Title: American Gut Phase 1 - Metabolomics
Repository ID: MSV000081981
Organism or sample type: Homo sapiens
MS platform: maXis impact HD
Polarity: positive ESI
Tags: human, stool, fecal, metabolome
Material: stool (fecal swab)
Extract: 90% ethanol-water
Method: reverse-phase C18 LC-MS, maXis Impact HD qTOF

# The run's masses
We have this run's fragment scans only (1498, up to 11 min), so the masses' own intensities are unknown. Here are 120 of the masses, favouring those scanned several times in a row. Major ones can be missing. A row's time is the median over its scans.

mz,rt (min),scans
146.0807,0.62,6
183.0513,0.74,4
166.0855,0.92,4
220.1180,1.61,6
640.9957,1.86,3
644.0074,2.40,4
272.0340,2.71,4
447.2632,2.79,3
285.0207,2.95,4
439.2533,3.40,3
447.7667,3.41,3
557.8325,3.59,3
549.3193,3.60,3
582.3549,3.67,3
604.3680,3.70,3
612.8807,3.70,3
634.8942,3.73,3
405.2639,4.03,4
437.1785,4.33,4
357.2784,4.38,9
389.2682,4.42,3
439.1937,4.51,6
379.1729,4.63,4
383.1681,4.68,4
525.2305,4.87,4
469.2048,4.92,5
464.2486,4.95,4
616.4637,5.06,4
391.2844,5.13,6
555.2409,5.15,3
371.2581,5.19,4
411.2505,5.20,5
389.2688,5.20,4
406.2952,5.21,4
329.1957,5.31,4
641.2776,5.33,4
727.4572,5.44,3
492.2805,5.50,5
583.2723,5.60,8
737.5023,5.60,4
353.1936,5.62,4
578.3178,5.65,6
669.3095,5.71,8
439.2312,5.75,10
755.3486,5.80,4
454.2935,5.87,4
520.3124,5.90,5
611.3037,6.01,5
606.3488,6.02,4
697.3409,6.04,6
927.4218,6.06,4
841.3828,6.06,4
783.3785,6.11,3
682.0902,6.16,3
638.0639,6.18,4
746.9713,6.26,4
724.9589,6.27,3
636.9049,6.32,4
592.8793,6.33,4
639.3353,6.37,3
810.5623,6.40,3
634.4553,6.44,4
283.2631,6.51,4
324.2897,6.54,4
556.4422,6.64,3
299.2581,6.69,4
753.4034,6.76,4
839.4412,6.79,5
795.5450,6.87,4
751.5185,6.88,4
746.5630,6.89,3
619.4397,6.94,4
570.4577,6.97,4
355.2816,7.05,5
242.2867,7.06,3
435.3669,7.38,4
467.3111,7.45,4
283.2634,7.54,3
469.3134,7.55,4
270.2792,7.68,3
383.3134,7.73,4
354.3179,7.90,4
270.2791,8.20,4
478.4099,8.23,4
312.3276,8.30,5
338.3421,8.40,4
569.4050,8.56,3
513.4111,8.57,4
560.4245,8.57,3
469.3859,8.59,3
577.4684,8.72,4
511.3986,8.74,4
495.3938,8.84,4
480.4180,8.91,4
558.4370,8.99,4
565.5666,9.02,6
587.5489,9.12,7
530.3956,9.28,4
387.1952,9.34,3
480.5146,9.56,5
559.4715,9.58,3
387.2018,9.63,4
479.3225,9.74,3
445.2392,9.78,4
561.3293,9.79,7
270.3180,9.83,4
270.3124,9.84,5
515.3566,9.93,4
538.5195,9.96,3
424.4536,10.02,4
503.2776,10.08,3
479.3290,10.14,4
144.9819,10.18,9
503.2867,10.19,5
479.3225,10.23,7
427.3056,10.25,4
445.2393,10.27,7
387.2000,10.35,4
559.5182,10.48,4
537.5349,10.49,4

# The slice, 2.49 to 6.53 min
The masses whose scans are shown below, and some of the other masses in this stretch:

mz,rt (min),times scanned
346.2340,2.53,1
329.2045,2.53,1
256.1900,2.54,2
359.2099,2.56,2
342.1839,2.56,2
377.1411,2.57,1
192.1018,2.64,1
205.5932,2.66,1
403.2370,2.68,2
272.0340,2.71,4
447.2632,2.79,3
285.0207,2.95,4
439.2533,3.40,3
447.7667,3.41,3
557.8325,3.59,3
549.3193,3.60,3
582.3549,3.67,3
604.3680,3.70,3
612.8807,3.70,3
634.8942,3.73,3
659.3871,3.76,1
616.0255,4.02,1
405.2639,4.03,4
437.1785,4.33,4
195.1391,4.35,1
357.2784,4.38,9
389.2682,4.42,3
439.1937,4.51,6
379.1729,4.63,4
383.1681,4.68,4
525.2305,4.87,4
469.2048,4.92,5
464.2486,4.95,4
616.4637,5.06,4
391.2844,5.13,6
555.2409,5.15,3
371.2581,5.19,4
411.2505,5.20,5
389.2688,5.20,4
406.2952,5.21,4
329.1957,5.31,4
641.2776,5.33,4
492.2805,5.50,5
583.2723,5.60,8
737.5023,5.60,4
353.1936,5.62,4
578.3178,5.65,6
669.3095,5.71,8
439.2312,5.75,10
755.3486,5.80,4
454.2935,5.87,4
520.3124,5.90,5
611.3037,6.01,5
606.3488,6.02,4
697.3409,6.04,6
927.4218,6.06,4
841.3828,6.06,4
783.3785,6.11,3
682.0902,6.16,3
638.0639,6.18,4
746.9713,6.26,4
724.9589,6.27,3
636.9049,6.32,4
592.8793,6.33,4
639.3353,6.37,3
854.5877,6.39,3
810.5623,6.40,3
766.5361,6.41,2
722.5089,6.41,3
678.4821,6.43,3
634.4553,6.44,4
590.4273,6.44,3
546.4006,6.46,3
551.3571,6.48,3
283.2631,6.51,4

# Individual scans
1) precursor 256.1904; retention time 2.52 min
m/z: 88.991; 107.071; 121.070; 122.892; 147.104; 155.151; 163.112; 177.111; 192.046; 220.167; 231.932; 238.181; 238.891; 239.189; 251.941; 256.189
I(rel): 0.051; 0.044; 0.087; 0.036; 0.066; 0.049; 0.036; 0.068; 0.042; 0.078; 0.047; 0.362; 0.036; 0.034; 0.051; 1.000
Best ion formula, uncertain: C14H26NO3+.

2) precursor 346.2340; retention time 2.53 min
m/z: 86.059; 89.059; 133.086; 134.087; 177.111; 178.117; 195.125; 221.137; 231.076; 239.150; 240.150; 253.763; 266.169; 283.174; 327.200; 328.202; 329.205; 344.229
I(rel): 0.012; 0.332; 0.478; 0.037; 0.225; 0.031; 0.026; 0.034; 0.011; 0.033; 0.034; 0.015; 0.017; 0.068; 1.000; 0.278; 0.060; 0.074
Small ions: 133.086 C6H13O3+, 89.059 C4H9O2+. Possible markers: 133.086 (polyethylene glycol unit), 89.059 (polyethylene glycol unit). Formula: undetermined. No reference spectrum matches.

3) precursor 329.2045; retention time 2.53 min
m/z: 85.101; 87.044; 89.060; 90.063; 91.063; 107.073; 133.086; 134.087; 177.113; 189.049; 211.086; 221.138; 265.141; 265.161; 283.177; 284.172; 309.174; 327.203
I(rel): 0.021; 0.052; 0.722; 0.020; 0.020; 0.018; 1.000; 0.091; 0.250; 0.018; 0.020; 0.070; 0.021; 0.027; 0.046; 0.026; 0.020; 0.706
Small ions: 89.060 C4H9O2+, 87.044 C4H7O2+. Possible markers: 89.060 (polyethylene glycol unit). Formula: undetermined. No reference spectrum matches.

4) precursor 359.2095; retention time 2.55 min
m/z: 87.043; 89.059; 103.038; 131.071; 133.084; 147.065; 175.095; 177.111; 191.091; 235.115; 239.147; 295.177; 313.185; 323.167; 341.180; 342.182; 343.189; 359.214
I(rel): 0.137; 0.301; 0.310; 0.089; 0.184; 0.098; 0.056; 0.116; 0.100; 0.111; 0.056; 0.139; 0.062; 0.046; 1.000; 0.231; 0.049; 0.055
Likely magnesium adduct ion: MgC17H35O4S+. Confidence 0.81.

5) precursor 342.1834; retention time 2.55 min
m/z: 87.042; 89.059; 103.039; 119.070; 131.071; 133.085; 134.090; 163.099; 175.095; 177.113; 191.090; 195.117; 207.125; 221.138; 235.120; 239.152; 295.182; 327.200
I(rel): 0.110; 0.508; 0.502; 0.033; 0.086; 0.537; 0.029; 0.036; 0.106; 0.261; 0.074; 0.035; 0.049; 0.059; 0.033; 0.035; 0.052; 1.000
Likely magnesium adduct ion: MgC18H28N3S+. Confidence 0.64.

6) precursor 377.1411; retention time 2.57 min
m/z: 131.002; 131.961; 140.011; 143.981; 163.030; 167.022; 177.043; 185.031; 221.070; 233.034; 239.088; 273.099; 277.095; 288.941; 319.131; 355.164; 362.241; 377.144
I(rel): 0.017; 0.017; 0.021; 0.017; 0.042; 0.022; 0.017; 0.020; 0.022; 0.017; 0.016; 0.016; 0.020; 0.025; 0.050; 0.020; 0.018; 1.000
Best ion formula, uncertain: C14H26NaO10+. A better scan would help confirm this.

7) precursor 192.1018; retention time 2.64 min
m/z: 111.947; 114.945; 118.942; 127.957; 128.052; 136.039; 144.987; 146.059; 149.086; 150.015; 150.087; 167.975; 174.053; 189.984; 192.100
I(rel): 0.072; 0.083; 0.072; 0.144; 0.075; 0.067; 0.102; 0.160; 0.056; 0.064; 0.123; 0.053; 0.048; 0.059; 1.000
Best ion formula, uncertain: C11H14NO2+.

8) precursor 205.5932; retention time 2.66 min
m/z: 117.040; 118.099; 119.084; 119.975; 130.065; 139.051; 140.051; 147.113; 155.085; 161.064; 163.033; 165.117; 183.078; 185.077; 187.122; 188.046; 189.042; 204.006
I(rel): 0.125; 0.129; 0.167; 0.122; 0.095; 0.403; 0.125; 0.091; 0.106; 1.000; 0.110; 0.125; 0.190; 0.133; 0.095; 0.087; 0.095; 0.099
Formula: undetermined. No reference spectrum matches.

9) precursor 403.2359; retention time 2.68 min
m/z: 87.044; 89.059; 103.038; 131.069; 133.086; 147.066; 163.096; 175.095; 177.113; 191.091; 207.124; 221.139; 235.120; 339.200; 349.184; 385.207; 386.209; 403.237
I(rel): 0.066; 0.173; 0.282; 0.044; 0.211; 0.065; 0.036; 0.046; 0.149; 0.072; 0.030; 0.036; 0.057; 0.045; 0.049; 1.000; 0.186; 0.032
Likely magnesium adduct ion: MgC14H36N4O6Na+. Confidence 0.73.

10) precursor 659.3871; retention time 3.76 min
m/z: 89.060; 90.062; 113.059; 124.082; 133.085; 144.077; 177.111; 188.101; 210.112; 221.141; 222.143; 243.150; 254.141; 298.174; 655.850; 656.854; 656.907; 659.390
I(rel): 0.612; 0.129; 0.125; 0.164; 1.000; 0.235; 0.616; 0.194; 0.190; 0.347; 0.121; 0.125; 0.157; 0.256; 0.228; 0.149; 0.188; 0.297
Best ion formula, uncertain: C32H51N8O7+. The call may need more than this one scan. Confidence 0.52.
Peak formulas, by exact mass:
- 659.390 precursor
- 298.174 C14H24N3O4+
- 243.150 C15H19N2O+
- 210.112 C11H16NO3+
- 113.059 C6H9O2+
Structure candidates for C32H50N8O7 [M+H]+, most likely first:
- CC(C)CC(NC(=O)C(Cc1cnc[nH]1)NC(=O)C(N)C(C)C)C(=O)N1CCCC1C(=O)N1CCCC1C(=O)N1CCCC1C(=O)O 15%
- not listed 85%

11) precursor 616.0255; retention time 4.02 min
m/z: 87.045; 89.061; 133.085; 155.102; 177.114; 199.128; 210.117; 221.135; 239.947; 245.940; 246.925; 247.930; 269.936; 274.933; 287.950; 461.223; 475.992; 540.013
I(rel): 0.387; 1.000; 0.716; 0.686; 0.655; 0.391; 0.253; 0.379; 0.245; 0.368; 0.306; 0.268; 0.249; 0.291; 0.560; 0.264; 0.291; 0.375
Small ions: 87.045 C4H7O2+. Formula: undetermined. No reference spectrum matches.

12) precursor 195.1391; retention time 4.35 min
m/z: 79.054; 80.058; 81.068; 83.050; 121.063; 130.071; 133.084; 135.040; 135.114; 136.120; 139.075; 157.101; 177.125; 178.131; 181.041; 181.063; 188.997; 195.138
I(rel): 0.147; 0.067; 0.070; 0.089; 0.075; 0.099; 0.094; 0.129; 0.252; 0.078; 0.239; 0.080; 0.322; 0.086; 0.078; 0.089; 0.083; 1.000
The ion is C12H19O2+. A better scan would help confirm this.

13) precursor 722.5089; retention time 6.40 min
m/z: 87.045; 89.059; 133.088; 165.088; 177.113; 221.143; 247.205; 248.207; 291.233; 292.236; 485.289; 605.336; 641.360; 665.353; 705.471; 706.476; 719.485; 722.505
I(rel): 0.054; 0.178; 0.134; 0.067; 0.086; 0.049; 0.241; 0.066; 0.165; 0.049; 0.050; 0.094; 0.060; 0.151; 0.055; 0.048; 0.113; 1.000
Best ion formula, uncertain: C37H72NO12+.

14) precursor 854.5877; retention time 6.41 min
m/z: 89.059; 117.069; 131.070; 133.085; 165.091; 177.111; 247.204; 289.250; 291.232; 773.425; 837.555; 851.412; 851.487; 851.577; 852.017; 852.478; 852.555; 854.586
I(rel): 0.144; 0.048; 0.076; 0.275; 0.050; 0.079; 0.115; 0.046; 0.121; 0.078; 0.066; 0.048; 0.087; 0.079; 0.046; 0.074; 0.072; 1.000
Best ion formula, uncertain: C43H84NO15+. A better scan would help confirm this. Confidence 0.73.
Peak formulas, by exact mass:
- 854.586 precursor
- 837.555 C43H81O15+ (loss of NH3)
- 291.232 C19H31O2+
- 289.250 C20H33O+
- 247.204 C17H27O+
- 165.091 C10H13O2+
- 133.085 C6H13O3+
- 131.070 C6H11O3+
- 117.069 C9H9+
- 89.059 C4H9O2+
Structure candidates for C43H80O15 [M+NH4]+, most likely first:
- CCCCCCCCCc1ccc(OCCOCCOCCOCCOCCOCCOCCOCCOCCOCCOCCOCCOCCOCCO)cc1 29%
- not listed 71%

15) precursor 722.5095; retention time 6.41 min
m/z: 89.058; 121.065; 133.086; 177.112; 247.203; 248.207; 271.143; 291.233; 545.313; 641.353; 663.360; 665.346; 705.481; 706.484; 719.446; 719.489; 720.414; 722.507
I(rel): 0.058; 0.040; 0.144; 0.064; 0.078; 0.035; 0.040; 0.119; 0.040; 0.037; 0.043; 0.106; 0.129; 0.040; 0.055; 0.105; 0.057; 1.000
The ion is C37H72NO12+. A better scan would help confirm this.

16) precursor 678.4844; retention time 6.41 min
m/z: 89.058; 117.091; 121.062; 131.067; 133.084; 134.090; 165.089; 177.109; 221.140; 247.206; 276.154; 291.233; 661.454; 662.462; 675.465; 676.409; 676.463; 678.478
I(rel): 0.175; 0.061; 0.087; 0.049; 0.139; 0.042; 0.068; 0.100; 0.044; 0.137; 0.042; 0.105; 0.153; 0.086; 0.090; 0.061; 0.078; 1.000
Precursor loses NH3 to 661.454. Small ions: 117.091 C6H13O2+. Formula: undetermined. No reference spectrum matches.

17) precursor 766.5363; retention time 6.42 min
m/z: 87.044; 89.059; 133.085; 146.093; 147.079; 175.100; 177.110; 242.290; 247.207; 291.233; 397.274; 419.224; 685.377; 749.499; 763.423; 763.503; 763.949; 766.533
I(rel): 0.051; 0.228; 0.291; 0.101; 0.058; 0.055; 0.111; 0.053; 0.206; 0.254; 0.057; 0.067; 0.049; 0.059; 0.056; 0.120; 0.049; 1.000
Best ion formula, uncertain: C39H76NO13+.

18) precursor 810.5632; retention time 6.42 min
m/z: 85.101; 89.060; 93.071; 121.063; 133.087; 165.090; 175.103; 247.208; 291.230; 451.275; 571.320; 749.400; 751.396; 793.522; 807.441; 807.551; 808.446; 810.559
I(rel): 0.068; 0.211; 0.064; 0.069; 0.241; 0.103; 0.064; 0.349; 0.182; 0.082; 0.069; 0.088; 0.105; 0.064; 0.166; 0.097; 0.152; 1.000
Best ion formula, uncertain: C45H81NO9P+. A better scan would help confirm this.

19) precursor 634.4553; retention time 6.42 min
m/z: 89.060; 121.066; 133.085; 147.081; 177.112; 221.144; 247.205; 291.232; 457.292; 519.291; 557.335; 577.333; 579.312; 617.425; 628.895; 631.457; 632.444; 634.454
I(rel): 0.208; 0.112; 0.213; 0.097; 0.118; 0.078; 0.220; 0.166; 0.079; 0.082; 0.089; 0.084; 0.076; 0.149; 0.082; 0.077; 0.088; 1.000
Best ion formula, uncertain: C33H64NO10+.

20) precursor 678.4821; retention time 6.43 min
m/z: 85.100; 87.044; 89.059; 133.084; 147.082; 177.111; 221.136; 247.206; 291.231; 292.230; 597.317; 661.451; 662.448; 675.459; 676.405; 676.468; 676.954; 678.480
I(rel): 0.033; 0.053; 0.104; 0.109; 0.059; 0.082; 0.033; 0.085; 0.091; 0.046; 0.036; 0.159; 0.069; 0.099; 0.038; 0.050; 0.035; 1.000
The ion is C35H68NO11+. A better scan would help confirm this.

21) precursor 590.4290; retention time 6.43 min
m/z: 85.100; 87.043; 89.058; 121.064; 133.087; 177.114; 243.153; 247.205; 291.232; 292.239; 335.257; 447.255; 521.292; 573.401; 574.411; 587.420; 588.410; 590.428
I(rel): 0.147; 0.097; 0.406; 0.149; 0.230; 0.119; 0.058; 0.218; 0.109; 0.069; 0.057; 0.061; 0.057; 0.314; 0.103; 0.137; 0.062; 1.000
Best ion formula, uncertain: C31H60NO9+.

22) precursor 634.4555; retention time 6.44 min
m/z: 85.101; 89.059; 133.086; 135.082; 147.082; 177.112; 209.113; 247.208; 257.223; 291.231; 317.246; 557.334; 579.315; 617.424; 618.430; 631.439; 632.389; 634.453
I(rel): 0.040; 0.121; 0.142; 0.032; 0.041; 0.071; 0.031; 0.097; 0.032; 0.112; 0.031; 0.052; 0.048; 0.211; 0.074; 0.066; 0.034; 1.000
Tentatively Nonoxynol-9, CCCCCCCCCc1ccc(OCCOCCOCCOCCOCCOCCOCCOCCOCCO)cc1 (C33H60O10, [M+NH4]+). Confidence 0.58. Likely class: Phenol ethers.
Peak formulas, by exact mass:
- 634.453 precursor
- 617.424 C33H61O10+ (loss of NH3)
- 317.246 C21H33O2+
- 291.231 C19H31O2+
- 133.086 C6H13O3+
- 89.059 C4H9O2+
- 85.101 C6H13+
Structure candidates for C33H60O10 [M+NH4]+, most likely first:
- Nonoxynol-9, CCCCCCCCCc1ccc(OCCOCCOCCOCCOCCOCCOCCOCCOCCO)cc1 58%
- not listed 42%

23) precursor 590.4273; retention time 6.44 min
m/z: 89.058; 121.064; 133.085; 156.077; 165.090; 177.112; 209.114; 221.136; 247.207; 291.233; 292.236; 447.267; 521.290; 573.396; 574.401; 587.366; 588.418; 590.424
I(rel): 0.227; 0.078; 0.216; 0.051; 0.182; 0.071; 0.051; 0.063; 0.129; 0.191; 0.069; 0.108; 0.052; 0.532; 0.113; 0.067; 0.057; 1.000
Tentatively CCCCCCCCCc1ccc(OCCOCCOCCOCCOCCOCCOCCOCCO)cc1 (C31H56O9, [M+NH4]+). A better scan would help confirm this. Confidence 0.66.
Peak formulas, by exact mass:
- 573.396 C31H57O9+ (loss of NH3)
- 291.233 C19H31O2+
- 165.090 C10H13O2+
- 121.064 C8H9O+
Structure candidates for C31H56O9 [M+NH4]+, most likely first:
- CCCCCCCCCc1ccc(OCCOCCOCCOCCOCCOCCOCCOCCO)cc1 66%
- not listed 34%

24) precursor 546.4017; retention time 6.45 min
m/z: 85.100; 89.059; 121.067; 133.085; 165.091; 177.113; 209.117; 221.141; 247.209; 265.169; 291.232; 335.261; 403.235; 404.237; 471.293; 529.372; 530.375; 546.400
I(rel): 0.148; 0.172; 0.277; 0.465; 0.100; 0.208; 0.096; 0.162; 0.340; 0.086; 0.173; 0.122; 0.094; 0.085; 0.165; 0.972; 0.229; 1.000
Likely formula C29H52O8 ([M+NH4]+, ion C29H56NO8+). Confidence 0.86.
Peak formulas, by exact mass:
- 546.400 precursor
- 529.372 C29H53O8+ (loss of NH3)
- 291.232 C19H31O2+
- 209.117 C12H17O3+
- 165.091 C10H13O2+
- 85.100 C6H13+
Structure candidates for C29H52O8 [M+NH4]+, most likely first:
- CCCCCCC(C)(C)c1ccc(OCCOCCOCCOCCOCCOCCOCCO)cc1 21%
- CCCCCCCCCc1ccc(OCCOCCOCCOCCOCCOCCOCCO)cc1 12%
- not listed 67%

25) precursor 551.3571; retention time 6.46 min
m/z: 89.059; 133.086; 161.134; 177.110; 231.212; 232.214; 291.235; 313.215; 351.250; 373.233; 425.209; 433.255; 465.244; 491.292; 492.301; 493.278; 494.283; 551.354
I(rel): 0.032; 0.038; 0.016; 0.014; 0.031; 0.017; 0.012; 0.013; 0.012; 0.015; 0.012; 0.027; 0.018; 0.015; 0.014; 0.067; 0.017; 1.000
Appears at about the same time as scan 24, and together they fit one molecule, C29H52O8, as [M+NH4]+ there and [M+Na]+ here. Without that clue: Best ion formula, uncertain: C31H51O8+. A better scan would help confirm this.

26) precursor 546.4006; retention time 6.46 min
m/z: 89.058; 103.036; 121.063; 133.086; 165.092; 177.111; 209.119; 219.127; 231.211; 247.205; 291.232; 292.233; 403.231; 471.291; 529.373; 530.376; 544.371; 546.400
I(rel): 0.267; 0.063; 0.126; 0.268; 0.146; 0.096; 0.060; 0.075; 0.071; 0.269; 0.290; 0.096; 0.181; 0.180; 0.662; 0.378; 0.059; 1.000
Likely formula C29H52O8 ([M+NH4]+, ion C29H56NO8+). Confidence 0.85.
Peak formulas, by exact mass:
- 546.400 precursor
- 529.373 C29H53O8+ (loss of NH3)
- 403.231 C20H35O8+
- 291.232 C19H31O2+
- 247.205 C17H27O+
- 231.211 C17H27+
Structure candidates for C29H52O8 [M+NH4]+, most likely first:
- CCCCCCC(C)(C)c1ccc(OCCOCCOCCOCCOCCOCCOCCO)cc1 21%
- CCCCCCCCCc1ccc(OCCOCCOCCOCCOCCOCCOCCO)cc1 12%
- not listed 67%

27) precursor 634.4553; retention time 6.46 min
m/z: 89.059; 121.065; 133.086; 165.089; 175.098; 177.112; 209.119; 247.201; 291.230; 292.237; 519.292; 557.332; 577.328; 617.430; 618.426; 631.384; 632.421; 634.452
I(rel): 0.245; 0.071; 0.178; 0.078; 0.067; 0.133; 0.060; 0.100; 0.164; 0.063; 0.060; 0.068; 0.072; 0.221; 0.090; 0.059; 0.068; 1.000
Best ion formula, uncertain: C33H64NO10+.

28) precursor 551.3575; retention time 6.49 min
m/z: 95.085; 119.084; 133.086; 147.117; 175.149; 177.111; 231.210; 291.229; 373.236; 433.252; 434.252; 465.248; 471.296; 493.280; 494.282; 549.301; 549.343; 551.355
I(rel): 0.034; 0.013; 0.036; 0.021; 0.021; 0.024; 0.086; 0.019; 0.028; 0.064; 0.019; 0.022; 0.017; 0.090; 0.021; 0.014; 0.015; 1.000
Appears at about the same time as scan 24, and together they fit one molecule, C29H52O8, as [M+NH4]+ there and [M+Na]+ here. From this scan alone: Best ion formula, uncertain: C31H51O8+. A better scan would help confirm this. Confidence 0.80.
Peak formulas, by exact mass:
- 551.355 precursor
- 493.280 C27H41O8+ (loss of C4H10)
- 471.296 C25H43O8+ (loss of C6H8)
- 465.248 C25H37O8+ (loss of C6H14)
- 373.236 C23H33O4+
- 231.210 C17H27+
- 175.149 C13H19+
- 147.117 C11H15+
- 95.085 C7H11+

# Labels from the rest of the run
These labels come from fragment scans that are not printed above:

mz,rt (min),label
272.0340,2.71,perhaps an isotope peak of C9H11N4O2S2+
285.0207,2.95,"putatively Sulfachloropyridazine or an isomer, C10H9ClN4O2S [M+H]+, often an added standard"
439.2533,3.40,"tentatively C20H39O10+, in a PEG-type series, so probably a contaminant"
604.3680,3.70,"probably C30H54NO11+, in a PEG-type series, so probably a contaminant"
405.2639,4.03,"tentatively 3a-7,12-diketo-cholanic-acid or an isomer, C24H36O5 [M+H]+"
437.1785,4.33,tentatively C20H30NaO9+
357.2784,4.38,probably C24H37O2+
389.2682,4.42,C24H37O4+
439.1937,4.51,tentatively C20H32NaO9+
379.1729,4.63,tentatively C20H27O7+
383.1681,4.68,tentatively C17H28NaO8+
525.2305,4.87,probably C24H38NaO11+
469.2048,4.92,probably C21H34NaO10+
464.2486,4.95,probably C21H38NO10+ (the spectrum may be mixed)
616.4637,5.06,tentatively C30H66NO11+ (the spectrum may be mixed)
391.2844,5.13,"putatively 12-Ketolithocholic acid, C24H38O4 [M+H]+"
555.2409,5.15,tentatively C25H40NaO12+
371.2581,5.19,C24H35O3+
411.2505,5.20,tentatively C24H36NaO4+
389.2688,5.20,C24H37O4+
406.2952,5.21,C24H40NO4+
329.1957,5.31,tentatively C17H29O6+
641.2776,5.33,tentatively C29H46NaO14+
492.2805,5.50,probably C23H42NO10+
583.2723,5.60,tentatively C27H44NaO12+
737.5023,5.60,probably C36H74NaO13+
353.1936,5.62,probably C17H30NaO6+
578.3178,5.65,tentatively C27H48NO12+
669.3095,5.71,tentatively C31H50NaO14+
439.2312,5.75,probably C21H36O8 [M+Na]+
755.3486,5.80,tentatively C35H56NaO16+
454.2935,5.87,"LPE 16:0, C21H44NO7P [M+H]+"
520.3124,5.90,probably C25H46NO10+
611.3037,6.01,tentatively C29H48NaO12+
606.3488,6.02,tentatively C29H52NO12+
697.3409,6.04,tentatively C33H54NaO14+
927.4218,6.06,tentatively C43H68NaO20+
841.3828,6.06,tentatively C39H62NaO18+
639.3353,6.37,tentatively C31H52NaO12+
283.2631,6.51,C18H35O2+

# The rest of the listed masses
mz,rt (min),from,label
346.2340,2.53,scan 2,unlabelled
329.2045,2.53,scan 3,unlabelled
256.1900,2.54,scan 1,tentatively C14H26NO3+
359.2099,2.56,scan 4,probably a magnesium adduct ion
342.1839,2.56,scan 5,"probably a magnesium adduct ion, in a PEG-type series, so probably a contaminant"
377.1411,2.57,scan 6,tentatively C14H26NaO10+
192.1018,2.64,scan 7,tentatively C11H14NO2+
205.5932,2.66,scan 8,unlabelled
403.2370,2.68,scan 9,probably a magnesium adduct ion
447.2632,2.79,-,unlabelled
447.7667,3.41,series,"likely a PEG-type polymer or detergent, one of a series 44.026 Da apart in neutral mass"
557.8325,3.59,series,"likely a PEG-type polymer or detergent, one of a series 44.026 Da apart in neutral mass"
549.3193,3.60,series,"likely a PEG-type polymer or detergent, one of a series 44.026 Da apart in neutral mass"
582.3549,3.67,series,"likely a PEG-type polymer or detergent, one of a series 44.026 Da apart in neutral mass"
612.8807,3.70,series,"likely a PEG-type polymer or detergent, one of a series 44.026 Da apart in neutral mass"
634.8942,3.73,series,"likely a PEG-type polymer or detergent, one of a series 44.026 Da apart in neutral mass"
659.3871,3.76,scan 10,tentatively C32H51N8O7+
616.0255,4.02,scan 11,unlabelled
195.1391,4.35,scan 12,probably C12H19O2+
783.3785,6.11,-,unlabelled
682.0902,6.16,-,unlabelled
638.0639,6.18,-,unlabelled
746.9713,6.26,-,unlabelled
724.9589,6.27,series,"likely a PEG-type polymer or detergent, one of a series 44.026 Da apart in neutral mass"
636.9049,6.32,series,"likely a PEG-type polymer or detergent, one of a series 44.026 Da apart in neutral mass"
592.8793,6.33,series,"likely a PEG-type polymer or detergent, one of a series 44.026 Da apart in neutral mass"
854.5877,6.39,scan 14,"tentatively C43H84NO15+, in a PEG-type series, so probably a contaminant"
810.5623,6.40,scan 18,"tentatively C45H81NO9P+, in a PEG-type series, so probably a contaminant"
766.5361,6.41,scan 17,"tentatively C39H76NO13+, in a PEG-type series, so probably a contaminant"
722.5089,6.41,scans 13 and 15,"tentatively C37H72NO12+, in a PEG-type series, so probably a contaminant"
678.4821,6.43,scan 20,"probably C35H68NO11+, in a PEG-type series, so probably a contaminant"
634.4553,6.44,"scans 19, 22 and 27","tentatively Nonoxynol-9, C33H60O10 [M+NH4]+, usually a lab contaminant"
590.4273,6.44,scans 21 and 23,"tentatively CCCCCCCCCc1ccc(OCCOCCOCCOCCOCCOCCOCCOCCO)cc1, C31H56O9 [M+NH4]+, usually a lab contaminant"
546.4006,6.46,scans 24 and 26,"probably C29H52O8 [M+NH4]+, in a PEG-type series, so probably a contaminant"
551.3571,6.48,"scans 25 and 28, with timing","tentatively C31H51O8+, though it may just be [M+Na]+ of the molecule that gives 546.4006 (C29H52O8)"